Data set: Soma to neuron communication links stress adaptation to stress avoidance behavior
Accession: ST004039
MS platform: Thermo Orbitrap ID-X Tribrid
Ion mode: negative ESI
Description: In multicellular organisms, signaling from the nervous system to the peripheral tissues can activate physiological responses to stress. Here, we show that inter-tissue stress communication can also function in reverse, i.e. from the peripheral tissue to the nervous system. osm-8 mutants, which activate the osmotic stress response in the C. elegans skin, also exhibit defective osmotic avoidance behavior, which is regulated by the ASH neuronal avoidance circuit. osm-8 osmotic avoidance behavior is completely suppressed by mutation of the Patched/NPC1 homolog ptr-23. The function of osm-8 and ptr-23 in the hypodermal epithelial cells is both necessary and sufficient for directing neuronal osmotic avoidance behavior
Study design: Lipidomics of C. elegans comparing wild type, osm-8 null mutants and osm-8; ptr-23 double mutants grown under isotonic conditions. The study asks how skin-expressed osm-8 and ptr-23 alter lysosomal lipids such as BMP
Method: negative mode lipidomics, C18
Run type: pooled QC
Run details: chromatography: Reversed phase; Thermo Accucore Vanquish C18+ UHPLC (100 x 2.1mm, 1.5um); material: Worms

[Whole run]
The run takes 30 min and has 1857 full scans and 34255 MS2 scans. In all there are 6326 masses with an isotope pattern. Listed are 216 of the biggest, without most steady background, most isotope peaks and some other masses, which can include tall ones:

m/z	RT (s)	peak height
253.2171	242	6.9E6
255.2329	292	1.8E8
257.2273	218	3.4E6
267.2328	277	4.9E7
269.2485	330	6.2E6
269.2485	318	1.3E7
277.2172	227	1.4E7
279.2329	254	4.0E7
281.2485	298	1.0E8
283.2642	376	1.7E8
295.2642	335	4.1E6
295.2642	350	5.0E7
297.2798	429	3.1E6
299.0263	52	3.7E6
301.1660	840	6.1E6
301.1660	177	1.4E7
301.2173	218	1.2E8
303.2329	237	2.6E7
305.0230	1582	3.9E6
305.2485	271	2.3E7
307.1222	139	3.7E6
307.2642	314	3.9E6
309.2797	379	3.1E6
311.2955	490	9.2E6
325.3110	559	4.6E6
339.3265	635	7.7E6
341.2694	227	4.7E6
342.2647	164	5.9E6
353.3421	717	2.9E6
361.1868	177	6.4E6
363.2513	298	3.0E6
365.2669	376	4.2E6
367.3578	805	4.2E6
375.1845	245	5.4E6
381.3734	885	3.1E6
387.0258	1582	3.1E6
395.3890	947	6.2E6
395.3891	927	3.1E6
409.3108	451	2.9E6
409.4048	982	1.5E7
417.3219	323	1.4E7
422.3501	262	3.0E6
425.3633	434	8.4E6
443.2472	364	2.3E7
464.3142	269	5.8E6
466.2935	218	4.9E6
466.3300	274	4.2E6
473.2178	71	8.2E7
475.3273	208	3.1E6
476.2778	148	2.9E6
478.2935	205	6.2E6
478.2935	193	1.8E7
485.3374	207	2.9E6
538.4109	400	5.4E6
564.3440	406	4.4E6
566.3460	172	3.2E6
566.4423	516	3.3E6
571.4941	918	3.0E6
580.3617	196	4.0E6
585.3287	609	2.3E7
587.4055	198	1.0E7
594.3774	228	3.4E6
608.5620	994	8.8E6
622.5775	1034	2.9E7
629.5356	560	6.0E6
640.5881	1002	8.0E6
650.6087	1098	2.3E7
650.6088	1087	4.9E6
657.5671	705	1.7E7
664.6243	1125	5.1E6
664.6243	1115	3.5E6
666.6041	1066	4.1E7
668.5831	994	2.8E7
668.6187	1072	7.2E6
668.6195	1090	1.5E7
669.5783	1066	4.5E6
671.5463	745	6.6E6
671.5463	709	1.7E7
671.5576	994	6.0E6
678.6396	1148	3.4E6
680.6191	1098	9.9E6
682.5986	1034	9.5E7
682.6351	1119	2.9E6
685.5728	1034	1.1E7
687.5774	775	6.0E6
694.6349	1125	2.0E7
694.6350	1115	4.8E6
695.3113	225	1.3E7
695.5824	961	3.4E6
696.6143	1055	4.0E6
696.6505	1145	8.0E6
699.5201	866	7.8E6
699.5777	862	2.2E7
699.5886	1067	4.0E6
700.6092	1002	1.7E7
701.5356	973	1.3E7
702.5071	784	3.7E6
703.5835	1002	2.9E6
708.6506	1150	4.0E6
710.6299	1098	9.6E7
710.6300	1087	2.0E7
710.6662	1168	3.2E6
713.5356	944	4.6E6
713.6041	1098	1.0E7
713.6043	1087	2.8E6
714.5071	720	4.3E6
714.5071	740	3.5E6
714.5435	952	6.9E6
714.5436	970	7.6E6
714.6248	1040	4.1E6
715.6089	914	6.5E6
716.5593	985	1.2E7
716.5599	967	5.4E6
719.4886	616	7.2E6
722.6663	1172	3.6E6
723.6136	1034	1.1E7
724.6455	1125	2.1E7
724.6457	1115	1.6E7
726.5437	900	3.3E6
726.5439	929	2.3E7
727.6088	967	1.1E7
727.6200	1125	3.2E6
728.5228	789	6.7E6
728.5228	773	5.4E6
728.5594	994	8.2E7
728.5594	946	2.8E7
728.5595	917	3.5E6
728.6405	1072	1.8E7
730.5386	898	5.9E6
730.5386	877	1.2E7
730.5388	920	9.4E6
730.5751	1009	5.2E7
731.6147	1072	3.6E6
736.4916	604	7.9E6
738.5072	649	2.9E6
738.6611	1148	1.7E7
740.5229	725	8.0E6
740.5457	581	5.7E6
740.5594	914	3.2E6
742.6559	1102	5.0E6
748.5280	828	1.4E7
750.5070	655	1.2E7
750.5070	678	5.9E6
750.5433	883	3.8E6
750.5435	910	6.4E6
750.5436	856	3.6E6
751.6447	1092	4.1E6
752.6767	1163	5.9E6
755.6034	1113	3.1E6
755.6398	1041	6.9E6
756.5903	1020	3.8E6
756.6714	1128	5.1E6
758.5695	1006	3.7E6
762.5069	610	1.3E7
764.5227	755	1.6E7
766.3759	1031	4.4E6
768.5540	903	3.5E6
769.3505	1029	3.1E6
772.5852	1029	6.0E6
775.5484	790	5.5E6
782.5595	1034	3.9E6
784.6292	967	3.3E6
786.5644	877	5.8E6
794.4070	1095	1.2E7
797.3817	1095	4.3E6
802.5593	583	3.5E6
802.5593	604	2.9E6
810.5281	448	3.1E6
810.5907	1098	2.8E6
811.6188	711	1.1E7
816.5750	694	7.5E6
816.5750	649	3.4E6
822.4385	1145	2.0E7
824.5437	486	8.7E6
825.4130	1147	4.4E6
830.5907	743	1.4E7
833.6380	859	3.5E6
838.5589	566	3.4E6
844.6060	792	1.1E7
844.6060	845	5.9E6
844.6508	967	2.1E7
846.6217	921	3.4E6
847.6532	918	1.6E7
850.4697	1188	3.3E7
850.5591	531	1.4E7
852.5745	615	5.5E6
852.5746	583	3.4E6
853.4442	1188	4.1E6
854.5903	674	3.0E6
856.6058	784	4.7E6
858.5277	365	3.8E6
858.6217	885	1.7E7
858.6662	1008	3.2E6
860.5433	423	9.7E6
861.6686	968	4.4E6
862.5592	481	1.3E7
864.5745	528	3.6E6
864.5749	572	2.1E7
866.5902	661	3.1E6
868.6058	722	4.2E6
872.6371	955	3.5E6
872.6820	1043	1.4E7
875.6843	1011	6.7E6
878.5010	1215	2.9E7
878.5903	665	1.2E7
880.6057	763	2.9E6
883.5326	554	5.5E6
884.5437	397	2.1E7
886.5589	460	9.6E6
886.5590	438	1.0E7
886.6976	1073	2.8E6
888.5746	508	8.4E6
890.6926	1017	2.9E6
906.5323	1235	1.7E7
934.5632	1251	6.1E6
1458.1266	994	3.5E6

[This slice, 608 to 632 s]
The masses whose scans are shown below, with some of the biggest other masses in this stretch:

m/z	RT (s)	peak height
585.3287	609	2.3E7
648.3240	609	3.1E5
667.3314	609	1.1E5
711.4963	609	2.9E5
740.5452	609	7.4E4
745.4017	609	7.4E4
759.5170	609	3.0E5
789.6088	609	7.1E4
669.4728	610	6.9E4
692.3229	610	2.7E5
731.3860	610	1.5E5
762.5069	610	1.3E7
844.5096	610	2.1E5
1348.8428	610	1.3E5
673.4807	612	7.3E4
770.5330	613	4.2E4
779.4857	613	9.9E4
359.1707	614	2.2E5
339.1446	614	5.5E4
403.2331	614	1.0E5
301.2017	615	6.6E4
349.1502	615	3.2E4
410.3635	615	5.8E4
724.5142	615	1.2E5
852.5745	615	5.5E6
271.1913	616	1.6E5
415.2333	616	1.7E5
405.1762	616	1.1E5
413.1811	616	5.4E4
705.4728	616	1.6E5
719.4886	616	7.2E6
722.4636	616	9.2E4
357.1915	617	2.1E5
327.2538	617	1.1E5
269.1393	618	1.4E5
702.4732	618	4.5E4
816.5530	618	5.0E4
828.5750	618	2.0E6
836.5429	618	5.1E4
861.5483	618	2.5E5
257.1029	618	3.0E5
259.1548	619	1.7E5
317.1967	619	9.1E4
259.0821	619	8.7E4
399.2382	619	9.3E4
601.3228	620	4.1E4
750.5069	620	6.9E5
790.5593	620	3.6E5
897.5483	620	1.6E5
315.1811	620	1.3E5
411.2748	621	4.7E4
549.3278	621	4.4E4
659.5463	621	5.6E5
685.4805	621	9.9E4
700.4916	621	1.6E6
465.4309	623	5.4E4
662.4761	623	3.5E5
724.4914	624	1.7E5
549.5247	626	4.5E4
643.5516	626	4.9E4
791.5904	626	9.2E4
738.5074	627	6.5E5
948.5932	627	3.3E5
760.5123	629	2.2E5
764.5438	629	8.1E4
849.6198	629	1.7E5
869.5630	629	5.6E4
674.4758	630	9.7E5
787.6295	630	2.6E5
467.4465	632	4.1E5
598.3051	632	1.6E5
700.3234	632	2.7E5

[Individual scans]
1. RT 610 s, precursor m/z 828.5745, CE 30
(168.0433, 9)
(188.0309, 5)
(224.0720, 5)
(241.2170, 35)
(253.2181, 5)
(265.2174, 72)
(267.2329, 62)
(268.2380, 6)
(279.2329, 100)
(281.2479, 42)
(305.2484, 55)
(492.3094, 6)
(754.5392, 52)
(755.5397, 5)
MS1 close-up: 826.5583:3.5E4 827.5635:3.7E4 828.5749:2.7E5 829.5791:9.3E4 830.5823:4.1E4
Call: Lipid: PC 35:3 (C43H80NO8P, [M+CH3COO]-). Sum composition; the individual chains are not resolved.
Assigned peaks: 754.5392 C42H77NO8P- (C3H6O2 lost); 492.3094 C24H47NO7P-; 305.2484 C20H33O2-; 281.2479 C18H33O2-; 279.2329 C18H31O2-; 267.2329 C17H31O2-; 265.2174 C17H29O2-; 253.2181 C16H29O2-; 241.2170 C15H29O2-; 224.0720 C14H10NO2-; 168.0433 C4H11NO4P-

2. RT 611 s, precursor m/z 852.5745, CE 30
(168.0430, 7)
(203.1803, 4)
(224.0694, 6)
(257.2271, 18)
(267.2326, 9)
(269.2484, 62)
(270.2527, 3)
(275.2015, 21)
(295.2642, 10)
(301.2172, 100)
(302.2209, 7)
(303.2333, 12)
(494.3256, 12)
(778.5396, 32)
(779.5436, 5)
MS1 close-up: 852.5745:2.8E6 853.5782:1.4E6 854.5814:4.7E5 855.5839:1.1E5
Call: phosphatidylcholine; PC 17:0_20:5; C45H80NO8P; [M+CH3COO]-. Double-bond positions are not determined.
Assigned peaks: 778.5396 C44H77NO8P- (C3H6O2 lost); 494.3256 C24H49NO7P-; 303.2333 C20H31O2-; 301.2172 C20H29O2-; 295.2642 C19H35O2-; 275.2015 C18H27O2-; 269.2484 C17H33O2-; 267.2326 C17H31O2-; 257.2271 C19H29-; 224.0694 C7H15NO5P-; 168.0430 C4H11NO4P-

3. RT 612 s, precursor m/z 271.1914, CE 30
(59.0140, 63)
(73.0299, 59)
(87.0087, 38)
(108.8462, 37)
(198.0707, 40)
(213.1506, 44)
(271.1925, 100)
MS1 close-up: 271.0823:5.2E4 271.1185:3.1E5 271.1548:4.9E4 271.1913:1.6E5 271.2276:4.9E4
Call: Ion formula C15H27O4-; adduct and structure open. Estimated probability 0.99.
Assigned peaks: 271.1925 precursor; 213.1506 C12H21O3- (C3H6O lost); 87.0087 C3H3O3- (C12H24O lost); 73.0299 C3H5O2- (C12H22O2 lost); 59.0140 C2H3O2-

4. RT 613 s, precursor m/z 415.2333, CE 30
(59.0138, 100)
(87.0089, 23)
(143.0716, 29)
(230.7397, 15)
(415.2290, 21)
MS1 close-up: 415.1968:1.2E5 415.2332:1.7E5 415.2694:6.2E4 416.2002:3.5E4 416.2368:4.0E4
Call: Ion formula C21H35O8-; adduct and structure open. Estimated probability 0.98.
Assigned peaks: 415.2290 precursor; 143.0716 C7H11O3-; 87.0089 C3H3O3-; 59.0138 C2H3O2-

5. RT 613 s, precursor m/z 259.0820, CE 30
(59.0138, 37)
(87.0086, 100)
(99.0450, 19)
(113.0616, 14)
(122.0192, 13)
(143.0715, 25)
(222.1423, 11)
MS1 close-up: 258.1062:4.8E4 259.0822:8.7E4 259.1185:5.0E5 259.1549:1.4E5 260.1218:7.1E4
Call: Ion formula C11H15O7-; adduct and structure open. Estimated probability 0.99.
Assigned peaks: 143.0715 C7H11O3- (C4H4O4 lost); 113.0616 C6H9O2- (C5H6O5 lost); 99.0450 C5H7O2- (C6H8O5 lost); 87.0086 C3H3O3- (C8H12O4 lost); 59.0138 C2H3O2-

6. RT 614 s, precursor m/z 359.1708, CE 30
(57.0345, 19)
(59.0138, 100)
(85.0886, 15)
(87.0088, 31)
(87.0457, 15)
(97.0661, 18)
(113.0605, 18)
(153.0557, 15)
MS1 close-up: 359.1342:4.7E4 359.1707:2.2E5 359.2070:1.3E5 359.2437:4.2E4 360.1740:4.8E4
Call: Ion formula C17H27O8-; adduct and structure open. Estimated probability 0.99.
Assigned peaks: 153.0557 C8H9O3-; 113.0605 C6H9O2-; 97.0661 C6H9O-; 87.0457 C4H7O2-; 87.0088 C3H3O3-; 59.0138 C2H3O2-; 57.0345 C3H5O-

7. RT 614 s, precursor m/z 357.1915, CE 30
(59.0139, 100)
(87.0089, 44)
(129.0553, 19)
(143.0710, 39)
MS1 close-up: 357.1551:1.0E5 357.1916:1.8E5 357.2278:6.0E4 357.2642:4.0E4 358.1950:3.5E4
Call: Ion formula C18H29O7-; adduct and structure open. Estimated probability 0.98.
Assigned peaks: 143.0710 C7H11O3-; 129.0553 C6H9O3-; 87.0089 C3H3O3-; 59.0139 C2H3O2-

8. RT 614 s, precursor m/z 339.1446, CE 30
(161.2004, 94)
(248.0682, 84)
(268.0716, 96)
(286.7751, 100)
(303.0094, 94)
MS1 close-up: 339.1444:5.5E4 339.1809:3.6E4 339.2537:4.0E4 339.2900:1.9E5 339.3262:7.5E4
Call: Best ion formula, uncertain: C17H23O7-. The spectrum may be mixed.

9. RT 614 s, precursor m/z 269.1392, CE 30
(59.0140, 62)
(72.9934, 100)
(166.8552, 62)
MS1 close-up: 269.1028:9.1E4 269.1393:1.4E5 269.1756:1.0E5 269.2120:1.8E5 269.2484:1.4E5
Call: Ion formula C14H21O5-; adduct and structure open. Estimated probability 0.90.
Assigned peaks: 72.9934 C2HO3- (C12H20O2 lost); 59.0140 C2H3O2-

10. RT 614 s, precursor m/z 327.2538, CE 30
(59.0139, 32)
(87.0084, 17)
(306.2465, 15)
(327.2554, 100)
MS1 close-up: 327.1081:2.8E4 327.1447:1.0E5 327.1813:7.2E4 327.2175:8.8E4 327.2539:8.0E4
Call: Ion formula C19H35O4-; adduct and structure open. Estimated probability 0.92.
Assigned peaks: 327.2554 precursor; 87.0084 C3H3O3-; 59.0139 C2H3O2-

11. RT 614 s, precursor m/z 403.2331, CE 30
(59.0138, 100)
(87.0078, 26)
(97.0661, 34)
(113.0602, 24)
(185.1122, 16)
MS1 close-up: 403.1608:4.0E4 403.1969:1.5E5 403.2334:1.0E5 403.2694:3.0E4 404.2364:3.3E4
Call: Ion formula C20H35O8-; adduct and structure open. Estimated probability 0.98.
Assigned peaks: 113.0602 C6H9O2-; 97.0661 C6H9O-; 87.0078 C3H3O3-; 59.0138 C2H3O2-

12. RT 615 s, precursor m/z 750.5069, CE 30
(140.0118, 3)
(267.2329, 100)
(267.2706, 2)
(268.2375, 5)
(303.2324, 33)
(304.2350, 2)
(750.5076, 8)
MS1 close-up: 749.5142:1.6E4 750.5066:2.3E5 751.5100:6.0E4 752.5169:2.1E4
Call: phosphatidylethanolamine; PE 17:1_20:4; C42H74NO8P; [M-H]-.
Assigned peaks: 750.5076 precursor; 303.2324 C20H31O2-; 267.2329 C17H31O2-

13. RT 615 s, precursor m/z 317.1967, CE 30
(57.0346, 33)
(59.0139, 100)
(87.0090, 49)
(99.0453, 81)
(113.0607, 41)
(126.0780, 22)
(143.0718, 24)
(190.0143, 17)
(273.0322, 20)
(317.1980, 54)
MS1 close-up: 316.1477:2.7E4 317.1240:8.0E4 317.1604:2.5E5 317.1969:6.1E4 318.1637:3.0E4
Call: Ion formula C16H29O6-; adduct and structure open. Estimated probability 0.98.
Assigned peaks: 317.1980 precursor; 143.0718 C7H11O3- (C9H18O3 lost); 113.0607 C6H9O2-; 99.0453 C5H7O2-; 87.0090 C3H3O3-; 59.0139 C2H3O2-; 57.0346 C3H5O-

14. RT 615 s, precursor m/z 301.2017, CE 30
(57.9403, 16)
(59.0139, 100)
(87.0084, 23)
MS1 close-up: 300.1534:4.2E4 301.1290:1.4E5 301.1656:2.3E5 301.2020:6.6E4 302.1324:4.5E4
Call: Ion formula C16H29O5-; adduct and structure open. Estimated probability 0.96.
Assigned peaks: 87.0084 C3H3O3-; 59.0139 C2H3O2-

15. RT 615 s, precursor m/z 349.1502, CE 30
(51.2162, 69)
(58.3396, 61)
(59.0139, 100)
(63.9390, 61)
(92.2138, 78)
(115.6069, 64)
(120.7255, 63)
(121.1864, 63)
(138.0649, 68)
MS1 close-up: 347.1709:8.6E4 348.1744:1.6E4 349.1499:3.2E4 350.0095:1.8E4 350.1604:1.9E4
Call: Best ion formula, uncertain: C15H25O9-. This ion alone may not settle the call. Much of the strong signal is not assigned to this ion.

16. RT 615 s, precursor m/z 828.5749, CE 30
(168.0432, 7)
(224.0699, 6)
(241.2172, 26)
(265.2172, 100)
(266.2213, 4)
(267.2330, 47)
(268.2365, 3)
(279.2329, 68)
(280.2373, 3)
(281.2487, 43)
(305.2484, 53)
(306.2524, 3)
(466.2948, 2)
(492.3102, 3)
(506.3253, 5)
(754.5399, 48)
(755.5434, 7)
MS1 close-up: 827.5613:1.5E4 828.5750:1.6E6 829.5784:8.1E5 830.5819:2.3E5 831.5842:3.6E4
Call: Fragments are those of a phosphatidylcholine. Mass fits PC 35:3, C43H80NO8P, as [M+CH3COO]-. Sum composition; the individual chains are not resolved.
Assigned peaks: 754.5399 C42H77NO8P- (C3H6O2 lost); 506.3253 C25H49NO7P-; 305.2484 C20H33O2-; 281.2487 C18H33O2-; 279.2329 C18H31O2-; 267.2330 C17H31O2-; 265.2172 C17H29O2-; 241.2172 C15H29O2-; 224.0699 C7H15NO5P-; 168.0432 C4H11NO4P-

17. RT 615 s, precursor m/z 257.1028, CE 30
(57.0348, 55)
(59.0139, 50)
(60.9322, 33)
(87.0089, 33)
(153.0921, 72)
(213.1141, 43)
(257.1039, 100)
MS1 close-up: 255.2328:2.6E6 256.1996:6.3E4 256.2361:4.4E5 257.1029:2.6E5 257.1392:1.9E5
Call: Ion formula C12H17O6-; adduct and structure open. Estimated probability 0.99.
Assigned peaks: 257.1039 precursor; 213.1141 C11H17O4- (CO2 lost); 153.0921 C9H13O2- (C3H4O4 lost); 87.0089 C3H3O3- (C9H14O3 lost); 59.0139 C2H3O2- (C10H14O4 lost); 57.0348 C3H5O-

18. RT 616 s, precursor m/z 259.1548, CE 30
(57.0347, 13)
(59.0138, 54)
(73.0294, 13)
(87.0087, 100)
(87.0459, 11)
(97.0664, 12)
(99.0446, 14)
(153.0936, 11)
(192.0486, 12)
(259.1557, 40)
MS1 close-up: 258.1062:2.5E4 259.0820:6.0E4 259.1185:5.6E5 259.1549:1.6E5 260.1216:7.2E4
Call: Ion formula C13H23O5-; adduct and structure open. Estimated probability 1.00.
Assigned peaks: 259.1557 precursor; 99.0446 C5H7O2- (C8H16O3 lost); 97.0664 C6H9O- (C7H14O4 lost); 87.0459 C4H7O2- (C9H16O3 lost); 87.0087 C3H3O3- (C10H20O2 lost); 73.0294 C3H5O2- (C10H18O3 lost); 59.0138 C2H3O2-; 57.0347 C3H5O-

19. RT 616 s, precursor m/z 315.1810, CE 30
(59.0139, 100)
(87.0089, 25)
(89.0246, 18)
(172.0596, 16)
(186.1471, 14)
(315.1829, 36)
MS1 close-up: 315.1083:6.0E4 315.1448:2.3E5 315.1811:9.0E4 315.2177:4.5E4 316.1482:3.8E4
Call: Ion formula C16H27O6-; adduct and structure open. Estimated probability 0.92.
Assigned peaks: 315.1829 precursor; 89.0246 C3H5O3-; 87.0089 C3H3O3-; 59.0139 C2H3O2-

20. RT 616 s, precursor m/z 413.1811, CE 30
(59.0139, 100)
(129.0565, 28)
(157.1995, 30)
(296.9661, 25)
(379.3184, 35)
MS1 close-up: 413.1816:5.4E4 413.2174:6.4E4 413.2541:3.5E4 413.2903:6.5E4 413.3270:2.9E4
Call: Ion formula C20H29O9-; adduct and structure open. Estimated probability 0.90.
Assigned peaks: 129.0565 C6H9O3-; 59.0139 C2H3O2-

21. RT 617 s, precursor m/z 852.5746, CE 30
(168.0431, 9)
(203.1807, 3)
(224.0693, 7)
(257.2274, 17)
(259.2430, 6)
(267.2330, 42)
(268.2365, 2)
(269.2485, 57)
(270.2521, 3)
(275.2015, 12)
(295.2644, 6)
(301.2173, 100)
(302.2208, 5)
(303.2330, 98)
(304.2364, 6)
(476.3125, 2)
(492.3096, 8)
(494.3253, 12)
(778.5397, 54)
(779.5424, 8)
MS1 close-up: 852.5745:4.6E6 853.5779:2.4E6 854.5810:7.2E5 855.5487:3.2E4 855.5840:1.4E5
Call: [M+CH3COO]- of PC 37:5, C45H80NO8P (rule-based lipid annotation). Only the total of carbons and double bonds is known.
Assigned peaks: 778.5397 C44H77NO8P- (C3H6O2 lost); 494.3253 C24H49NO7P-; 492.3096 C24H47NO7P-; 303.2330 C20H31O2-; 301.2173 C20H29O2-; 295.2644 C19H35O2-; 275.2015 C18H27O2-; 269.2485 C17H33O2-; 267.2330 C17H31O2-; 259.2430 C19H31-; 257.2274 C19H29-; 224.0693 C7H15NO5P-; 168.0431 C4H11NO4P-

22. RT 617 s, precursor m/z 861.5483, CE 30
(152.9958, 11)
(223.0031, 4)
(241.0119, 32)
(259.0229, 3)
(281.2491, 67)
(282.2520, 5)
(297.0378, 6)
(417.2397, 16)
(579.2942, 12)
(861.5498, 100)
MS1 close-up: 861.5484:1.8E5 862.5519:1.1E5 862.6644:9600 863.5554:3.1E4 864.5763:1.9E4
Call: PI 18:1_18:1, C45H83O13P, [M-H]-; phosphatidylinositol by its class-specific fragments. Double-bond positions are not determined.
Assigned peaks: 861.5498 precursor; 579.2942 C27H48O11P-; 297.0378 C9H14O9P-; 281.2491 C18H33O2-; 259.0229 C6H12O9P-; 241.0119 C6H10O8P-; 152.9958 C3H6O5P-

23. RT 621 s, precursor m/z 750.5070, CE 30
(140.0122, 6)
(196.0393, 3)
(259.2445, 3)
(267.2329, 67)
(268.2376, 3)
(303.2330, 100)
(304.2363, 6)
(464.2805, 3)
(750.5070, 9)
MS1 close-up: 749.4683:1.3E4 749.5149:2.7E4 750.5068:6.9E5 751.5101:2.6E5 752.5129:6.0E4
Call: The fragments point to phosphatidylethanolamine: PE 17:1_20:4, C42H74NO8P, [M-H]-.
Assigned peaks: 750.5070 precursor; 303.2330 C20H31O2-; 267.2329 C17H31O2-; 140.0122 C2H7NO4P-

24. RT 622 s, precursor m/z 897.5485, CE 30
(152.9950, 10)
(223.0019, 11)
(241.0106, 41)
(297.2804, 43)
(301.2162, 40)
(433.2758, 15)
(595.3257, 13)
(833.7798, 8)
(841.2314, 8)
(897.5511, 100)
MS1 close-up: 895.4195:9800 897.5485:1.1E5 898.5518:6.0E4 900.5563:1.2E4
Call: Level 3: PI 19:0_20:5 | C48H83O13P | [M-H]-.
Assigned peaks: 897.5511 precursor; 595.3257 C28H52O11P-; 433.2758 C29H37O3-; 297.2804 C19H37O2-; 223.0019 C6H8O7P-; 152.9950 C3H6O5P-

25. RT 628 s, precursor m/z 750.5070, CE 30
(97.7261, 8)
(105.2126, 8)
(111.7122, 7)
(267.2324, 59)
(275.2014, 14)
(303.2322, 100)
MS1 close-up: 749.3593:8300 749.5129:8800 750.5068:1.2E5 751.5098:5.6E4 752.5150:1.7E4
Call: Likely formula C42H74NO8P ([M-H]-, ion C42H73NO8P-). Estimated probability 0.98. Likely class: Glycerophospholipids.
Assigned peaks: 303.2322 C20H31O2-; 275.2014 C18H27O2-; 267.2324 C17H31O2-

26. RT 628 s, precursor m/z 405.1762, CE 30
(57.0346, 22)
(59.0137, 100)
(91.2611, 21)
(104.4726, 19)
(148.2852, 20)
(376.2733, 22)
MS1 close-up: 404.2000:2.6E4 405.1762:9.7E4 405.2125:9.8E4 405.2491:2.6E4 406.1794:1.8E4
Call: Ion formula C18H29O10-; adduct and structure open. Estimated probability 0.97. The spectrum may be mixed.
Assigned peaks: 59.0137 C2H3O2-; 57.0346 C3H5O-

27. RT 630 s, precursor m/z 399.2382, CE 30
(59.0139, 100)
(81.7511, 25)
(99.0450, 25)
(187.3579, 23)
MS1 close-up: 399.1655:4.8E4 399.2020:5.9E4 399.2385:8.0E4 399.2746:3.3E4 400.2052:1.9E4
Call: Ion formula C21H35O7-; adduct and structure open. Estimated probability 0.92. The spectrum may be mixed.
Assigned peaks: 99.0450 C5H7O2-; 59.0139 C2H3O2-

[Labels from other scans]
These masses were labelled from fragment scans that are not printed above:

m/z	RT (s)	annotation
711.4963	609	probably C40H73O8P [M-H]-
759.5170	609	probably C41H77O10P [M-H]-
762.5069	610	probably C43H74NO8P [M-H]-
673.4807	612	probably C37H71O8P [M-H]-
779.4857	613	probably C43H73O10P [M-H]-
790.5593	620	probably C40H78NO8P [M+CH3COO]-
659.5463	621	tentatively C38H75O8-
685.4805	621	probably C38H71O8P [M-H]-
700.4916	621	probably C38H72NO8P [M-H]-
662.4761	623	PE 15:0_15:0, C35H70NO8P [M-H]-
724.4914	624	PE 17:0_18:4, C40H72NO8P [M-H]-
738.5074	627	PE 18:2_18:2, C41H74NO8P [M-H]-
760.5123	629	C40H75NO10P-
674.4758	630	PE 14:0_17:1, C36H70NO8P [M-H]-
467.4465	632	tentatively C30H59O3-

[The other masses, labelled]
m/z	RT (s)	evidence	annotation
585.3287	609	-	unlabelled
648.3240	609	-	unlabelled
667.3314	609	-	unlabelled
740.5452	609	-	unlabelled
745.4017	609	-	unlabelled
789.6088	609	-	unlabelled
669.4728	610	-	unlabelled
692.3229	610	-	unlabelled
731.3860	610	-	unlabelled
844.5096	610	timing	probably [M-H+CH3COONa]- of the molecule that gives 762.5069 (C43H74NO8P)
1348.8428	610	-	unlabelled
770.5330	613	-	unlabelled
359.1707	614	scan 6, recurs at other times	C17H27O8- (perhaps background, or a peak's tail)
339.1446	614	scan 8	tentatively C17H23O7- (the spectrum may be mixed)
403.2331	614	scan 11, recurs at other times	C20H35O8- (perhaps background, or a peak's tail)
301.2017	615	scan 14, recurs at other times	C16H29O5- (perhaps background, or a peak's tail)
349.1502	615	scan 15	tentatively C15H25O9- (the spectrum may be mixed)
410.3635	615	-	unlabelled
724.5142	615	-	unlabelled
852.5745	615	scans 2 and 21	PC 17:0_20:5, C45H80NO8P [M+CH3COO]-
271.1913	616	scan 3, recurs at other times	C15H27O4- (perhaps background, or a peak's tail)
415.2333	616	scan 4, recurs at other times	C21H35O8- (perhaps background, or a peak's tail)
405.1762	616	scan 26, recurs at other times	C18H29O10- (the spectrum may be mixed) (perhaps background, or a peak's tail)
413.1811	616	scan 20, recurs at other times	C20H29O9- (perhaps background, or a peak's tail)
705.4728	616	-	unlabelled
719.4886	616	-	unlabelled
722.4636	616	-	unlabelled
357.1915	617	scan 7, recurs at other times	C18H29O7- (perhaps background, or a peak's tail)
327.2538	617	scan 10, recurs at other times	C19H35O4- (perhaps background, or a peak's tail)
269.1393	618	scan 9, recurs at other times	C14H21O5- (perhaps background, or a peak's tail)
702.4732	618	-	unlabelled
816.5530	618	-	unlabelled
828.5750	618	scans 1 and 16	PC 35:3, C43H80NO8P [M+CH3COO]-
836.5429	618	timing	probably [M-H+HCOONa]- of the molecule that gives 828.5750 (PC 35:3)
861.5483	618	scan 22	PI 18:1_18:1, C45H83O13P [M-H]-
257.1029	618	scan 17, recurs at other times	C12H17O6- (perhaps background, or a peak's tail)
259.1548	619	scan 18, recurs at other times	C13H23O5- (perhaps background, or a peak's tail)
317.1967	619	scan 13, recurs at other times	C16H29O6- (perhaps background, or a peak's tail)
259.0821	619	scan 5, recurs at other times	C11H15O7- (perhaps background, or a peak's tail)
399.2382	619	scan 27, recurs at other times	C21H35O7- (the spectrum may be mixed) (perhaps background, or a peak's tail)
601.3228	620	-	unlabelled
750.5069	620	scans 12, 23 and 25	PE 17:1_20:4, C42H74NO8P [M-H]-
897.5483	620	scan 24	PI 19:0_20:5, C48H83O13P [M-H]-
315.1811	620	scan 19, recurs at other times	C16H27O6- (perhaps background, or a peak's tail)
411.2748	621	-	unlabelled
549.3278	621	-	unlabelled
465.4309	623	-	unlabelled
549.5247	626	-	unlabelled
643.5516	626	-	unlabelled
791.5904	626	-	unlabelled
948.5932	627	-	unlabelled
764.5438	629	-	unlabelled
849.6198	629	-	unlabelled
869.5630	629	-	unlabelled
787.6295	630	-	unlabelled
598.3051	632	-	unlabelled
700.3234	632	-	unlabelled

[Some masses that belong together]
- At 610 s, 2 masses probably come from one molecule, C43H74NO8P: 762.5069 [M-H]- and 844.5096 [M-H+CH3COONa]-.
- At 618 s, 2 masses probably come from one molecule, PC 35:3 (C43H80NO8P): 828.5750 [M+CH3COO]- and 836.5429 [M-H+HCOONa]-.